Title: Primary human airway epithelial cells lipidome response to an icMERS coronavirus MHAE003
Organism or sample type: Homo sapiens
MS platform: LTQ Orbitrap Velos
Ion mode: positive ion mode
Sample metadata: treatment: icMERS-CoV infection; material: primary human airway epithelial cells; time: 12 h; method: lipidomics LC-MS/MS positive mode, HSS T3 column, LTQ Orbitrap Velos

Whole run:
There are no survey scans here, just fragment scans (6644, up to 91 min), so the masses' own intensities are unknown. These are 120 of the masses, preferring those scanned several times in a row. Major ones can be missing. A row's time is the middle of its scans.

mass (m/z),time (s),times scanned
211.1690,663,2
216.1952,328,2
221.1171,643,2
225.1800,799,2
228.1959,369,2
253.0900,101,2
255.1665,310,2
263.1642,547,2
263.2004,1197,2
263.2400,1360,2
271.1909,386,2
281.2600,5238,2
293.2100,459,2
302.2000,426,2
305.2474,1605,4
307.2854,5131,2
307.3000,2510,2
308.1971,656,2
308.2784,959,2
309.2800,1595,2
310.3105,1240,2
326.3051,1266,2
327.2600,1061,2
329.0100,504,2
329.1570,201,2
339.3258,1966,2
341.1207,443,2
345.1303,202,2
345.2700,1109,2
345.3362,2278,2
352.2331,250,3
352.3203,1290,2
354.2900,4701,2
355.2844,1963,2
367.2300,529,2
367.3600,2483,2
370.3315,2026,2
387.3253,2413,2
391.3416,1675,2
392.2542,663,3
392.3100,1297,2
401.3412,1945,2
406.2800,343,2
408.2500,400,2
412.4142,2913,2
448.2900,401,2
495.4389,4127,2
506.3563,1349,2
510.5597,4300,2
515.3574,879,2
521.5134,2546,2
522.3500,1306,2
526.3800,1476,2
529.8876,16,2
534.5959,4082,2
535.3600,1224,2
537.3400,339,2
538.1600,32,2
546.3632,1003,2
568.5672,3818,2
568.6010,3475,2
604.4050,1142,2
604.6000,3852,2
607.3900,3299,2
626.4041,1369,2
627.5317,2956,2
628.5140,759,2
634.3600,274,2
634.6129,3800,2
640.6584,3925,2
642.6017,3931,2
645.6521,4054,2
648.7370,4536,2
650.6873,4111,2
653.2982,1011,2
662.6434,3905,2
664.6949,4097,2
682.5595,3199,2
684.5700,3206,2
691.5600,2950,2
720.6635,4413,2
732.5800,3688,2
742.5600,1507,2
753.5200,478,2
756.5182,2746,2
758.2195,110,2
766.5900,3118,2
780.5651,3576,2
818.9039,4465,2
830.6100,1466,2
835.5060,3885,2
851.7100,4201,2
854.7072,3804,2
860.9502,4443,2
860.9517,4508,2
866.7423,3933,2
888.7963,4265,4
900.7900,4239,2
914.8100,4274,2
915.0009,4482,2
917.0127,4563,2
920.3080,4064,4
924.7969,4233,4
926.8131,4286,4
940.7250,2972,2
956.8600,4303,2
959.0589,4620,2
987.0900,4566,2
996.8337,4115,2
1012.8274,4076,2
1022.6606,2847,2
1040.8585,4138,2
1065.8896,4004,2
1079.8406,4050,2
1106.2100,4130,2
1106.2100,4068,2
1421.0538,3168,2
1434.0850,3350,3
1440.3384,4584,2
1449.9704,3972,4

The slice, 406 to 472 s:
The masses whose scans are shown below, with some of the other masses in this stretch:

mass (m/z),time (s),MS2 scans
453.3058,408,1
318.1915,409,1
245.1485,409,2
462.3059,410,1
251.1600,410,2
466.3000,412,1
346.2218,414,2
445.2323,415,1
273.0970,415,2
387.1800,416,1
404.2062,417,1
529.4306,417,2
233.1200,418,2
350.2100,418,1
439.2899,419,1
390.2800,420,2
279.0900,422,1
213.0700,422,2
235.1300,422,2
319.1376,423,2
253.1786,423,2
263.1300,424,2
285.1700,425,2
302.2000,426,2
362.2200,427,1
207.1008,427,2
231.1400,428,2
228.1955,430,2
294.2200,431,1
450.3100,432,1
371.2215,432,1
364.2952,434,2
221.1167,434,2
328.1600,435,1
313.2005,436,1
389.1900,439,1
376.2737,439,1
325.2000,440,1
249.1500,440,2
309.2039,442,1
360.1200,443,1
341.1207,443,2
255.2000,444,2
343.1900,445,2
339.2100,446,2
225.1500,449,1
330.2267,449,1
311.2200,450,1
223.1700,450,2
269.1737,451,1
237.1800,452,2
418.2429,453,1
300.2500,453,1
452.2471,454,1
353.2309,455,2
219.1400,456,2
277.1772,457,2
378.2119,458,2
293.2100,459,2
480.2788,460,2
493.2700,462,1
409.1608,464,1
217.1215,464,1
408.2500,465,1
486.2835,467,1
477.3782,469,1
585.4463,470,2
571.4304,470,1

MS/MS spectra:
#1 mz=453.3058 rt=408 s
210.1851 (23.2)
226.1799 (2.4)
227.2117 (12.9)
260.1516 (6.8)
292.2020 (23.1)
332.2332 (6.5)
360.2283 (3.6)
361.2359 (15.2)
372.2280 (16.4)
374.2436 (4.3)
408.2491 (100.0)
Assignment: Losses from the precursor: C2H7N to 408.2491. Ranked ion formulas (unconfirmed): C23H41N4O5+ 0.12. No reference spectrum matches.

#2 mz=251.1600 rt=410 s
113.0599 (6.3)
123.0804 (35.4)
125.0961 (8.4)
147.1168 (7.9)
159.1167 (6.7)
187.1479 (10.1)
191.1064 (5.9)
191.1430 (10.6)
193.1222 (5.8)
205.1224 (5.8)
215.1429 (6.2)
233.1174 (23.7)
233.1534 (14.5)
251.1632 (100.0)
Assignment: Fragments with one fitting formula: 113.0599 C6H9O2+. No confident formula. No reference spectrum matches.

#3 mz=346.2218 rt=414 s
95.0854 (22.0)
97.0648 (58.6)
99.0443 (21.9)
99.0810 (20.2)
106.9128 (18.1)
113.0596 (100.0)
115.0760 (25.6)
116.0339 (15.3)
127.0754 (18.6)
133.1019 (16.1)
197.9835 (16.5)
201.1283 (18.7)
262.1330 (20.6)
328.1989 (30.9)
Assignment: Best ion formula, uncertain: C17H32NO6+. Estimated probability 0.79.
Fragment ions:
- m/z 201.1283 C14H17O+
- m/z 133.1019 C10H13+
- m/z 127.0754 C7H11O2+
- m/z 116.0339 C4H6NO3+
- m/z 115.0760 C6H11O2+
- m/z 113.0596 C6H9O2+
- m/z 99.0810 C6H11O+
- m/z 99.0443 C5H7O2+
- m/z 97.0648 C6H9O+
- m/z 95.0854 C7H11+

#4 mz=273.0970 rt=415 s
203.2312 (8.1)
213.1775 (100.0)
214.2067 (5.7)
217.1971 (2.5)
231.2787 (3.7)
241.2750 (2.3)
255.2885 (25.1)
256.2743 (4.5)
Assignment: Best ion formula, uncertain: C12H17O7+. Some main peaks are unassigned, so the spectrum may be mixed.

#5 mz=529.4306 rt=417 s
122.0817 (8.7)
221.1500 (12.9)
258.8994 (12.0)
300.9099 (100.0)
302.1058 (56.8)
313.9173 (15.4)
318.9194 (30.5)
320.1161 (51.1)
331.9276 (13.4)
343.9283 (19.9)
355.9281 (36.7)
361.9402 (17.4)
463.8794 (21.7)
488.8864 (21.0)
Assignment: Fragments with one fitting formula: 122.0817 C4H12NO3+. No confident formula. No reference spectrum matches.

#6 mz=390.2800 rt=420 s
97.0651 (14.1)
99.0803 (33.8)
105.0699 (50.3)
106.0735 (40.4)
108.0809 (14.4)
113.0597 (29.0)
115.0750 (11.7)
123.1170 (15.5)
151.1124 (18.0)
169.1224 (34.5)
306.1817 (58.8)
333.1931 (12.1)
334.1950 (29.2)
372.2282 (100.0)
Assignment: Fragments with one fitting formula: 151.1124 C10H15O+, 123.1170 C9H15+, 108.0809 C7H10N+, 105.0699 C8H9+, 97.0651 C6H9O+. No confident formula. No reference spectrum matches.

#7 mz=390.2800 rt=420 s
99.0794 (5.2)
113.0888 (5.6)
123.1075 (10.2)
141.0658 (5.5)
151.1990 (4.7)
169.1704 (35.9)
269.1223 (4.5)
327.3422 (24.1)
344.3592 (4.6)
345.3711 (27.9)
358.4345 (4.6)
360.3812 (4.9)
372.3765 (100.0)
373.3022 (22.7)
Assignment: Fragments with one fitting formula: 169.1704 C10H21N2+, 141.0658 C6H9N2O2+. No confident formula. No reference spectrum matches.

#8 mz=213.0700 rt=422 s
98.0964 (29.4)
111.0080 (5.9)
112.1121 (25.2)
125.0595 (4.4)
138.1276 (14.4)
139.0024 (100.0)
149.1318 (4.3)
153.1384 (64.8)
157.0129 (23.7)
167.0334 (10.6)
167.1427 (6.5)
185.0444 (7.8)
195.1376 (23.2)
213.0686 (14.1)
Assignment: Fragments with one fitting formula: 98.0964 C6H12N+. No confident formula. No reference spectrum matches.

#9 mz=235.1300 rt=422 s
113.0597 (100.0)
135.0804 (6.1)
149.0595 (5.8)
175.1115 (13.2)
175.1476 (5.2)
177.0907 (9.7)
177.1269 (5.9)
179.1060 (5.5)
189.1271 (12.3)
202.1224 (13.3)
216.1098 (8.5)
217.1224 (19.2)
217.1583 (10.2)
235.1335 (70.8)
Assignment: Best ion formula, uncertain: C14H19O3+. Estimated probability 0.84.
Fragment ions:
- m/z 235.1335 precursor
- m/z 217.1224 C14H17O2+
- m/z 189.1271 C13H17O+
- m/z 179.1060 C11H15O2+
- m/z 177.1269 C12H17O+
- m/z 177.0907 C11H13O2+
- m/z 175.1115 C12H15O+
- m/z 149.0595 C9H9O2+
- m/z 135.0804 C9H11O+
- m/z 113.0597 C6H9O2+

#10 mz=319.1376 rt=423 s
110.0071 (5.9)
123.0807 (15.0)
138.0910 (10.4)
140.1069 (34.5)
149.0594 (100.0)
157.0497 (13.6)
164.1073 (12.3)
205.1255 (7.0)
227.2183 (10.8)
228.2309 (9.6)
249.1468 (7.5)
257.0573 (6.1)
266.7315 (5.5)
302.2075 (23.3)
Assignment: Likely Acetyltriethyl citrate, CCOC(=O)CC(CC(=O)OCC)(OC(C)=O)C(=O)OCC (C14H22O8, [M+H]+). A better scan would help confirm this. Estimated probability 0.72.
Candidates for C14H22O8 [M+H]+, with the chance of each:
- Acetyltriethyl citrate, CCOC(=O)CC(CC(=O)OCC)(OC(C)=O)C(=O)OCC: 72%
- something else: 28%
Fragment ions:
- m/z 157.0497 C7H9O4+
- m/z 149.0594 C9H9O2+
- m/z 123.0807 C8H11O+

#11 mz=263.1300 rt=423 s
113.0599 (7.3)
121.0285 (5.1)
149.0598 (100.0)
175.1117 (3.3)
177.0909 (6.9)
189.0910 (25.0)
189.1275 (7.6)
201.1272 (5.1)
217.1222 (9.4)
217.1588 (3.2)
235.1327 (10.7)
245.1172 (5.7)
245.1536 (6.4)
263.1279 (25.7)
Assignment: Fragments with one fitting formula: 113.0599 C6H9O2+. Ranked ion formulas (unconfirmed): C12H23O4S+ 0.11. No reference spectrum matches.

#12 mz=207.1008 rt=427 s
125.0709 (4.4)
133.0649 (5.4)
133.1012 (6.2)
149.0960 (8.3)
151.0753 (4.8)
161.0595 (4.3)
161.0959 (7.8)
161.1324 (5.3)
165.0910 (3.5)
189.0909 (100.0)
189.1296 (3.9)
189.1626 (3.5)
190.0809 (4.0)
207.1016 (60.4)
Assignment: Likely formula C12H14O3 ([M+H]+, ion C12H15O3+). Estimated probability 0.82.
Fragment ions:
- m/z 207.1016 precursor
- m/z 189.0909 C12H13O2+
- m/z 161.0959 C11H13O+
- m/z 161.0595 C10H9O2+
- m/z 151.0753 C9H11O2+
- m/z 149.0960 C10H13O+
- m/z 133.1012 C10H13+
- m/z 133.0649 C9H9O+

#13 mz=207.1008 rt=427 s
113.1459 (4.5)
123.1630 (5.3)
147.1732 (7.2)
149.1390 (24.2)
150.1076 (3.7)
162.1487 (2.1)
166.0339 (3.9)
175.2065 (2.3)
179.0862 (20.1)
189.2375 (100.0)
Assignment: Ion formula C12H15O3+; adduct and structure open. A better scan would help confirm this. Some main peaks are unassigned, so the spectrum may be mixed.

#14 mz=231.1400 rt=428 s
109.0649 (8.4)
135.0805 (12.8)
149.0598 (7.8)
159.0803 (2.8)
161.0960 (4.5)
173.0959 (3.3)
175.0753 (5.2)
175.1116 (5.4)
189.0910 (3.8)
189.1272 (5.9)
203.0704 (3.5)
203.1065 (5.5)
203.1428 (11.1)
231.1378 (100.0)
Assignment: Likely formula C15H18O2 ([M+H]+, ion C15H19O2+). Estimated probability 0.74.
Fragment ions:
- m/z 231.1378 precursor
- m/z 203.1428 C14H19O+
- m/z 203.1065 C13H15O2+
- m/z 189.1272 C13H17O+
- m/z 189.0910 C12H13O2+
- m/z 175.1116 C12H15O+
- m/z 175.0753 C11H11O2+
- m/z 173.0959 C12H13O+
- m/z 161.0960 C11H13O+
- m/z 159.0803 C11H11O+
- m/z 149.0598 C9H9O2+
- m/z 135.0805 C9H11O+
- m/z 109.0649 C7H9O+

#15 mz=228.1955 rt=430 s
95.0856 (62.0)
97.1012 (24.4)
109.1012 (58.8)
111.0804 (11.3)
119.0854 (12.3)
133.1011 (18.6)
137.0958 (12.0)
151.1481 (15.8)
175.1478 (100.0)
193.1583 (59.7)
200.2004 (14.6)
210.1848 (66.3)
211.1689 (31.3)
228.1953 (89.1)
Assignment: Ion formula C13H26NO2+; adduct and structure open. Estimated probability 1.00. Likely class: Fatty Acyls.
Fragment ions:
- m/z 228.1953 precursor
- m/z 211.1689 C13H23O2+
- m/z 210.1848 C13H24NO+
- m/z 200.2004 C12H26NO+
- m/z 193.1583 C13H21O+
- m/z 175.1478 C13H19+
- m/z 151.1481 C11H19+
- m/z 133.1011 C10H13+
- m/z 119.0854 C9H11+
- m/z 111.0804 C7H11O+
- m/z 109.1012 C8H13+
- m/z 97.1012 C7H13+
- m/z 95.0856 C7H11+

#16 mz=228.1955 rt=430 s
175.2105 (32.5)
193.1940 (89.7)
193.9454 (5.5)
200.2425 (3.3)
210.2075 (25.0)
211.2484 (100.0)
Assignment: Best ion formula, uncertain: C13H26NO2+. Some main peaks are unassigned, so the spectrum may be mixed.

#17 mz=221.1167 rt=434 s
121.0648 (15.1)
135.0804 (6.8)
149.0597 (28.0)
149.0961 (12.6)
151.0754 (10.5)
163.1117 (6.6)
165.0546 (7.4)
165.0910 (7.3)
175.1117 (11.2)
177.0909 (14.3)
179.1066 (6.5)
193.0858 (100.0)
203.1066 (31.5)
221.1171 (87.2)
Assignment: Ion formula C13H17O3+; adduct and structure open. Estimated probability 1.00.
Fragment ions:
- m/z 221.1171 precursor
- m/z 203.1066 C13H15O2+
- m/z 193.0858 C11H13O3+
- m/z 179.1066 C11H15O2+
- m/z 177.0909 C11H13O2+
- m/z 175.1117 C12H15O+
- m/z 165.0910 C10H13O2+
- m/z 165.0546 C9H9O3+
- m/z 163.1117 C11H15O+
- m/z 151.0754 C9H11O2+
- m/z 149.0961 C10H13O+
- m/z 149.0597 C9H9O2+
- m/z 135.0804 C9H11O+
- m/z 121.0648 C8H9O+

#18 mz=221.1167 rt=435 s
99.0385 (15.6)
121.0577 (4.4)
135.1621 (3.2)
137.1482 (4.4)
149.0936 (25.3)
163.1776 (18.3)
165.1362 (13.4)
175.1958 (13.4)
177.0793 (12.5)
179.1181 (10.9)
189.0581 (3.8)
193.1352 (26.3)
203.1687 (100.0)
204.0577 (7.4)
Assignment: Ion formula C13H17O3+; adduct and structure open. A better scan would help confirm this. Some main peaks are unassigned, so the spectrum may be mixed.

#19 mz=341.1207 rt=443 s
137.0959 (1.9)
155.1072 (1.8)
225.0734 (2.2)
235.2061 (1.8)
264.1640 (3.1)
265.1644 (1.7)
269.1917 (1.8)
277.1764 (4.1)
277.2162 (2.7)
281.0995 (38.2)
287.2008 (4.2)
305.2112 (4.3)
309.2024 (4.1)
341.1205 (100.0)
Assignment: [M+Na]+ of C14H22O8; probably Acetyltriethyl citrate, CCOC(=O)CC(CC(=O)OCC)(OC(C)=O)C(=O)OCC or a near isomer. Estimated probability 0.83.
Candidates for C14H22O8 [M+Na]+, with the chance of each:
- Acetyltriethyl citrate, CCOC(=O)CC(CC(=O)OCC)(OC(C)=O)C(=O)OCC: 37%
- something else: 63%
Fragment ions:
- m/z 341.1205 precursor
- m/z 281.0995 C12H18NaO6+
- m/z 225.0734 C9H14NaO5+
- m/z 155.1072 C9H15O2+
- m/z 137.0959 C9H13O+

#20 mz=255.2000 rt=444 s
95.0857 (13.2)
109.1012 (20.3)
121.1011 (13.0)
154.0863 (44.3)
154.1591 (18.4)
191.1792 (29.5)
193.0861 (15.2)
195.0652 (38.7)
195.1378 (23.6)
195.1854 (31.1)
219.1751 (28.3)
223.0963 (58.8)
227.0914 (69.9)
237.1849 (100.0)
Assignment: No confident formula. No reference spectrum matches.

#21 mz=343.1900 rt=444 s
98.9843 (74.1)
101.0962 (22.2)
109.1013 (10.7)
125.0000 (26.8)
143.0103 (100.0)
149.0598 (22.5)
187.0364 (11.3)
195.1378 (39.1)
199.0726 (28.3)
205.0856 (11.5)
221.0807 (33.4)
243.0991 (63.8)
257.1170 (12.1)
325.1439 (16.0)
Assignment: Likely formula C14H31O7P ([M+H]+, ion C14H32O7P+). Estimated probability 0.72.
Candidates for C14H31O7P [M+H]+, with the chance of each:
- bis(2-butoxyethyl) 2-hydroxyethyl phosphate, CCCCOCCOP(=O)(OCCO)OCCOCCCC: 6%
- 1-butoxyethyl bis(1-ethoxyethyl) phosphate, CCCCOC(C)OP(=O)(OC(C)OCC)OC(C)OCC: 4%
- something else: 90%
Fragment ions:
- m/z 243.0991 C8H20O6P+
- m/z 199.0726 C6H16O5P+
- m/z 195.1378 C12H19O2+
- m/z 187.0364 C4H12O6P+
- m/z 149.0598 C9H9O2+
- m/z 143.0103 C2H8O5P+
- m/z 125.0000 C2H6O4P+
- m/z 109.1013 C8H13+
- m/z 101.0962 C6H13O+
- m/z 98.9843 H4O4P+

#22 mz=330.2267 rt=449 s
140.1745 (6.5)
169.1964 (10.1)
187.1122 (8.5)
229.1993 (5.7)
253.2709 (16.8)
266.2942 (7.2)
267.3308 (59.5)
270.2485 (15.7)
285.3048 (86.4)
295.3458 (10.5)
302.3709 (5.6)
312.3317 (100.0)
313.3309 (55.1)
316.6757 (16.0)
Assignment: Best ion formula, uncertain: C17H32NO5+. Some main peaks are unassigned, so the spectrum may be mixed.

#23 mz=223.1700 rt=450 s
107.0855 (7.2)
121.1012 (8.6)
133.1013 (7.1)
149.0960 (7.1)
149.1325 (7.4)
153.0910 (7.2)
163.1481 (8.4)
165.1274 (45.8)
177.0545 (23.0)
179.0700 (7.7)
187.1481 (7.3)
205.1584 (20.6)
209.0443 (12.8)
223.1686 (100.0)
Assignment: Ion formula C14H23O2+; adduct and structure open. Estimated probability 0.91.
Fragment ions:
- m/z 223.1686 precursor
- m/z 205.1584 C14H21O+
- m/z 187.1481 C14H19+
- m/z 165.1274 C11H17O+
- m/z 163.1481 C12H19+
- m/z 153.0910 C9H13O2+
- m/z 149.1325 C11H17+
- m/z 149.0960 C10H13O+
- m/z 133.1013 C10H13+
- m/z 121.1012 C9H13+
- m/z 107.0855 C8H11+

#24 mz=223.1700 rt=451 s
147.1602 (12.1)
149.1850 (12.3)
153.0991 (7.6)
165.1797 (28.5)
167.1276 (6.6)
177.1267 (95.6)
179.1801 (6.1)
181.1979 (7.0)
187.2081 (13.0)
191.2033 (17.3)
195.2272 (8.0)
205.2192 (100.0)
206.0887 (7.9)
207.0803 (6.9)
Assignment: Best ion formula, uncertain: C14H23O2+. A better scan would help confirm this. Some main peaks are unassigned, so the spectrum may be mixed.

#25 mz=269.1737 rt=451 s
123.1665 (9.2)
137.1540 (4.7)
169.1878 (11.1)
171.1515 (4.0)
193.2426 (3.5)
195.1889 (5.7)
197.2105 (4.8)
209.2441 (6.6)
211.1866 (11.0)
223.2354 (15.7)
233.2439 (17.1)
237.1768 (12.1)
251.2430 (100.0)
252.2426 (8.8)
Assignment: Best ion formula, uncertain: C15H25O4+. This ion alone may not settle the call. Some main peaks are unassigned, so the spectrum may be mixed.

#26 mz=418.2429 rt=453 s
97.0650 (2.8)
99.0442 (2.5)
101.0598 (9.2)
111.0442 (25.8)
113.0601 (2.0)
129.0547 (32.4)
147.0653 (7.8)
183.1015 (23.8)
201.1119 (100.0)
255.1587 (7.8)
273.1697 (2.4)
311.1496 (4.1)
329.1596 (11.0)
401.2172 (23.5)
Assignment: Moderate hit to (AA-BD)2 cylic, O=C1CCCCC(=O)OCCCCOC(=O)CCCCC(=O)OCCCCO1; C20H32O8 as [M+NH4]+. The formula is firmer than the structure.
Fragment ions:
- m/z 401.2172 C20H33O8+
- m/z 255.1587 C14H23O4+
- m/z 201.1119 C10H17O4+
- m/z 183.1015 C10H15O3+
- m/z 147.0653 C6H11O4+
- m/z 129.0547 C6H9O3+
- m/z 111.0442 C6H7O2+
- m/z 101.0598 C5H9O2+

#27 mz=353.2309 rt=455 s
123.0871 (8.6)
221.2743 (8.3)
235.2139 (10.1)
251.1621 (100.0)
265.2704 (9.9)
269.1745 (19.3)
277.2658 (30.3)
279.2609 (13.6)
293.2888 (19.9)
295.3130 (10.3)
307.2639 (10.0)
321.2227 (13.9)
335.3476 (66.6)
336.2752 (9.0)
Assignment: Best ion formula, uncertain: C20H33O5+. Some main peaks are unassigned, so the spectrum may be mixed.

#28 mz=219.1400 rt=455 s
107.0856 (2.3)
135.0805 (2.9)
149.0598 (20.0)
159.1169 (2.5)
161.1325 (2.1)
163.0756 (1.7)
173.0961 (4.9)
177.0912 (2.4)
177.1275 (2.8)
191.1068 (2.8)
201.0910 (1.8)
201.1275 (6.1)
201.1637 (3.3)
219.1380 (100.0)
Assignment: Likely formula C14H18O2 ([M+H]+, ion C14H19O2+). Estimated probability 0.80.
Fragment ions:
- m/z 219.1380 precursor
- m/z 201.1275 C14H17O+
- m/z 191.1068 C12H15O2+
- m/z 177.1275 C12H17O+
- m/z 177.0912 C11H13O2+
- m/z 173.0961 C12H13O+
- m/z 163.0756 C10H11O2+
- m/z 161.1325 C12H17+
- m/z 159.1169 C12H15+
- m/z 149.0598 C9H9O2+
- m/z 135.0805 C9H11O+
- m/z 107.0856 C8H11+

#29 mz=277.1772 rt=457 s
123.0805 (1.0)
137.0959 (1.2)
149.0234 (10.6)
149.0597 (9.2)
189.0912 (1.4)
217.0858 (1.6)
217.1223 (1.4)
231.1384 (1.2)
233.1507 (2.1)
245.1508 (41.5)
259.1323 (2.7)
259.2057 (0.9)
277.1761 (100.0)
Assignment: Losses from the precursor: CH4O to 245.1508. Ranked ion formulas (unconfirmed): C15H26NaO3+ 0.11. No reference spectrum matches.

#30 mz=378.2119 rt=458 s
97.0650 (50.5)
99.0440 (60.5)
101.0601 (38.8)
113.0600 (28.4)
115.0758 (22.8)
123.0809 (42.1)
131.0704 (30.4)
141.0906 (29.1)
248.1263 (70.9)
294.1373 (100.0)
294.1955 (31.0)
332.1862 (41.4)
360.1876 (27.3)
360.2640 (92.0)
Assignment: Best ion formula, uncertain: C17H32NO8+. The call may need more than this one scan.

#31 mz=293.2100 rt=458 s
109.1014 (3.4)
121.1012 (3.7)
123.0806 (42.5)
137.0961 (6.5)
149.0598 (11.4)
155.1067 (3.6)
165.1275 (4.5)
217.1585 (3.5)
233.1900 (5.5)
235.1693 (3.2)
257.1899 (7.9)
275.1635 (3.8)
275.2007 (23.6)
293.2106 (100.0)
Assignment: Ion formula C18H29O3+; adduct and structure open. Estimated probability 0.99.
Fragment ions:
- m/z 293.2106 precursor
- m/z 275.2007 C18H27O2+
- m/z 257.1899 C18H25O+
- m/z 235.1693 C15H23O2+
- m/z 233.1900 C16H25O+
- m/z 217.1585 C15H21O+
- m/z 165.1275 C11H17O+
- m/z 155.1067 C9H15O2+
- m/z 149.0598 C9H9O2+
- m/z 137.0961 C9H13O+
- m/z 123.0806 C8H11O+
- m/z 121.1012 C9H13+
- m/z 109.1014 C8H13+

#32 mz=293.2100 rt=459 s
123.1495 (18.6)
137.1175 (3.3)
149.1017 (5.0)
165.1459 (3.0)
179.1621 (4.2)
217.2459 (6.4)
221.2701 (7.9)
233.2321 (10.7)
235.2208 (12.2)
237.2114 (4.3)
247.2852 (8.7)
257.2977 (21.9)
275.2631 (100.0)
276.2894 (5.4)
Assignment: Ion formula C18H29O3+; adduct and structure open. A better scan would help confirm this. Some main peaks are unassigned, so the spectrum may be mixed.

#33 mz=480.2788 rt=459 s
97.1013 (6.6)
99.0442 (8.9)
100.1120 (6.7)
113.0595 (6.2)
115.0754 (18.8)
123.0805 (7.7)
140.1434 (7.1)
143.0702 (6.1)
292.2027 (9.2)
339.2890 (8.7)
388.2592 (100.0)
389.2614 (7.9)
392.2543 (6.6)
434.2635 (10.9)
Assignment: Fragments with one fitting formula: 140.1434 C9H18N+, 100.1120 C6H14N+, 97.1013 C7H13+. No confident formula. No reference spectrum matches.

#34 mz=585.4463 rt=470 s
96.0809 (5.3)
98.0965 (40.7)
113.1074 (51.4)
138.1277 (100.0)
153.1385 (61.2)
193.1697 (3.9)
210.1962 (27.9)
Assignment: Fragments with one fitting formula: 153.1385 C9H17N2+, 138.1277 C9H16N+, 113.1074 C6H13N2+, 98.0965 C6H12N+, 96.0809 C6H10N+. No confident formula. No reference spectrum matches.

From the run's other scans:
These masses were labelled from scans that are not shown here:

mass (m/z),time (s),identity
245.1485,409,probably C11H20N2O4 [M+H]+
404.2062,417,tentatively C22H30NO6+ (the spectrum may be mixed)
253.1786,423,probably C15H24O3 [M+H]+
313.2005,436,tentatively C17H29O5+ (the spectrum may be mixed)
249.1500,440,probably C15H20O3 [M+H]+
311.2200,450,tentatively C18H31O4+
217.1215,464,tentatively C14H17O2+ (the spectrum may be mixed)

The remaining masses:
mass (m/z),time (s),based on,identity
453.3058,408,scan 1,no label
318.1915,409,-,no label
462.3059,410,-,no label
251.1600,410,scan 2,no label
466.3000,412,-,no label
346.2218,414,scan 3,tentatively C17H32NO6+
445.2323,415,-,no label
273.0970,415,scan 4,tentatively C12H17O7+ (the spectrum may be mixed)
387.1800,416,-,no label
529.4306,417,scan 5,no label
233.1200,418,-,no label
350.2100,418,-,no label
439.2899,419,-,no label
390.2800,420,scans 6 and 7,no label
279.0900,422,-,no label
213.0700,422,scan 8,no label
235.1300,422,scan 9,tentatively C14H19O3+
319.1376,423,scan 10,"likely Acetyltriethyl citrate, C14H22O8 [M+H]+, usually a lab contaminant"
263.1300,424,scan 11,no label
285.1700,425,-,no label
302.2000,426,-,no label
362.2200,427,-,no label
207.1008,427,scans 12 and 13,probably C12H14O3 [M+H]+
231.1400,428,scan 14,probably C15H18O2 [M+H]+
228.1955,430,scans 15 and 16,C13H26NO2+
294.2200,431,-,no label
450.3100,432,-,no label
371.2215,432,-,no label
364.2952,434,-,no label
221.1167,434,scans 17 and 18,C13H17O3+
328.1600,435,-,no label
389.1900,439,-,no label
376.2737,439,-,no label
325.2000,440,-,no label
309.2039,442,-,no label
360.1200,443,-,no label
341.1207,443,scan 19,"likely Acetyltriethyl citrate or an isomer, C14H22O8 [M+Na]+, usually a lab contaminant"
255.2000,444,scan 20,no label
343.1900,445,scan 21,probably C14H31O7P [M+H]+
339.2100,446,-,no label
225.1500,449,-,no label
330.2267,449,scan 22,tentatively C17H32NO5+ (the spectrum may be mixed)
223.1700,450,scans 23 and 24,C14H23O2+
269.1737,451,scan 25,tentatively C15H25O4+ (the spectrum may be mixed)
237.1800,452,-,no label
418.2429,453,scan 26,"tentatively (AA-BD)2 cylic or an isomer, C20H32O8 [M+NH4]+, usually a lab contaminant"
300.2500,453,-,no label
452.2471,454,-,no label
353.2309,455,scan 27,tentatively C20H33O5+ (the spectrum may be mixed)
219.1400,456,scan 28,probably C14H18O2 [M+H]+
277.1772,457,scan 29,no label
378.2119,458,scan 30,tentatively C17H32NO8+
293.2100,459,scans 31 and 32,C18H29O3+
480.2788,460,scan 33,no label
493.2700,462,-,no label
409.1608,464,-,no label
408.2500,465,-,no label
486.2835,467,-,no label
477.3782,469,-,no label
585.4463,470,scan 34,no label
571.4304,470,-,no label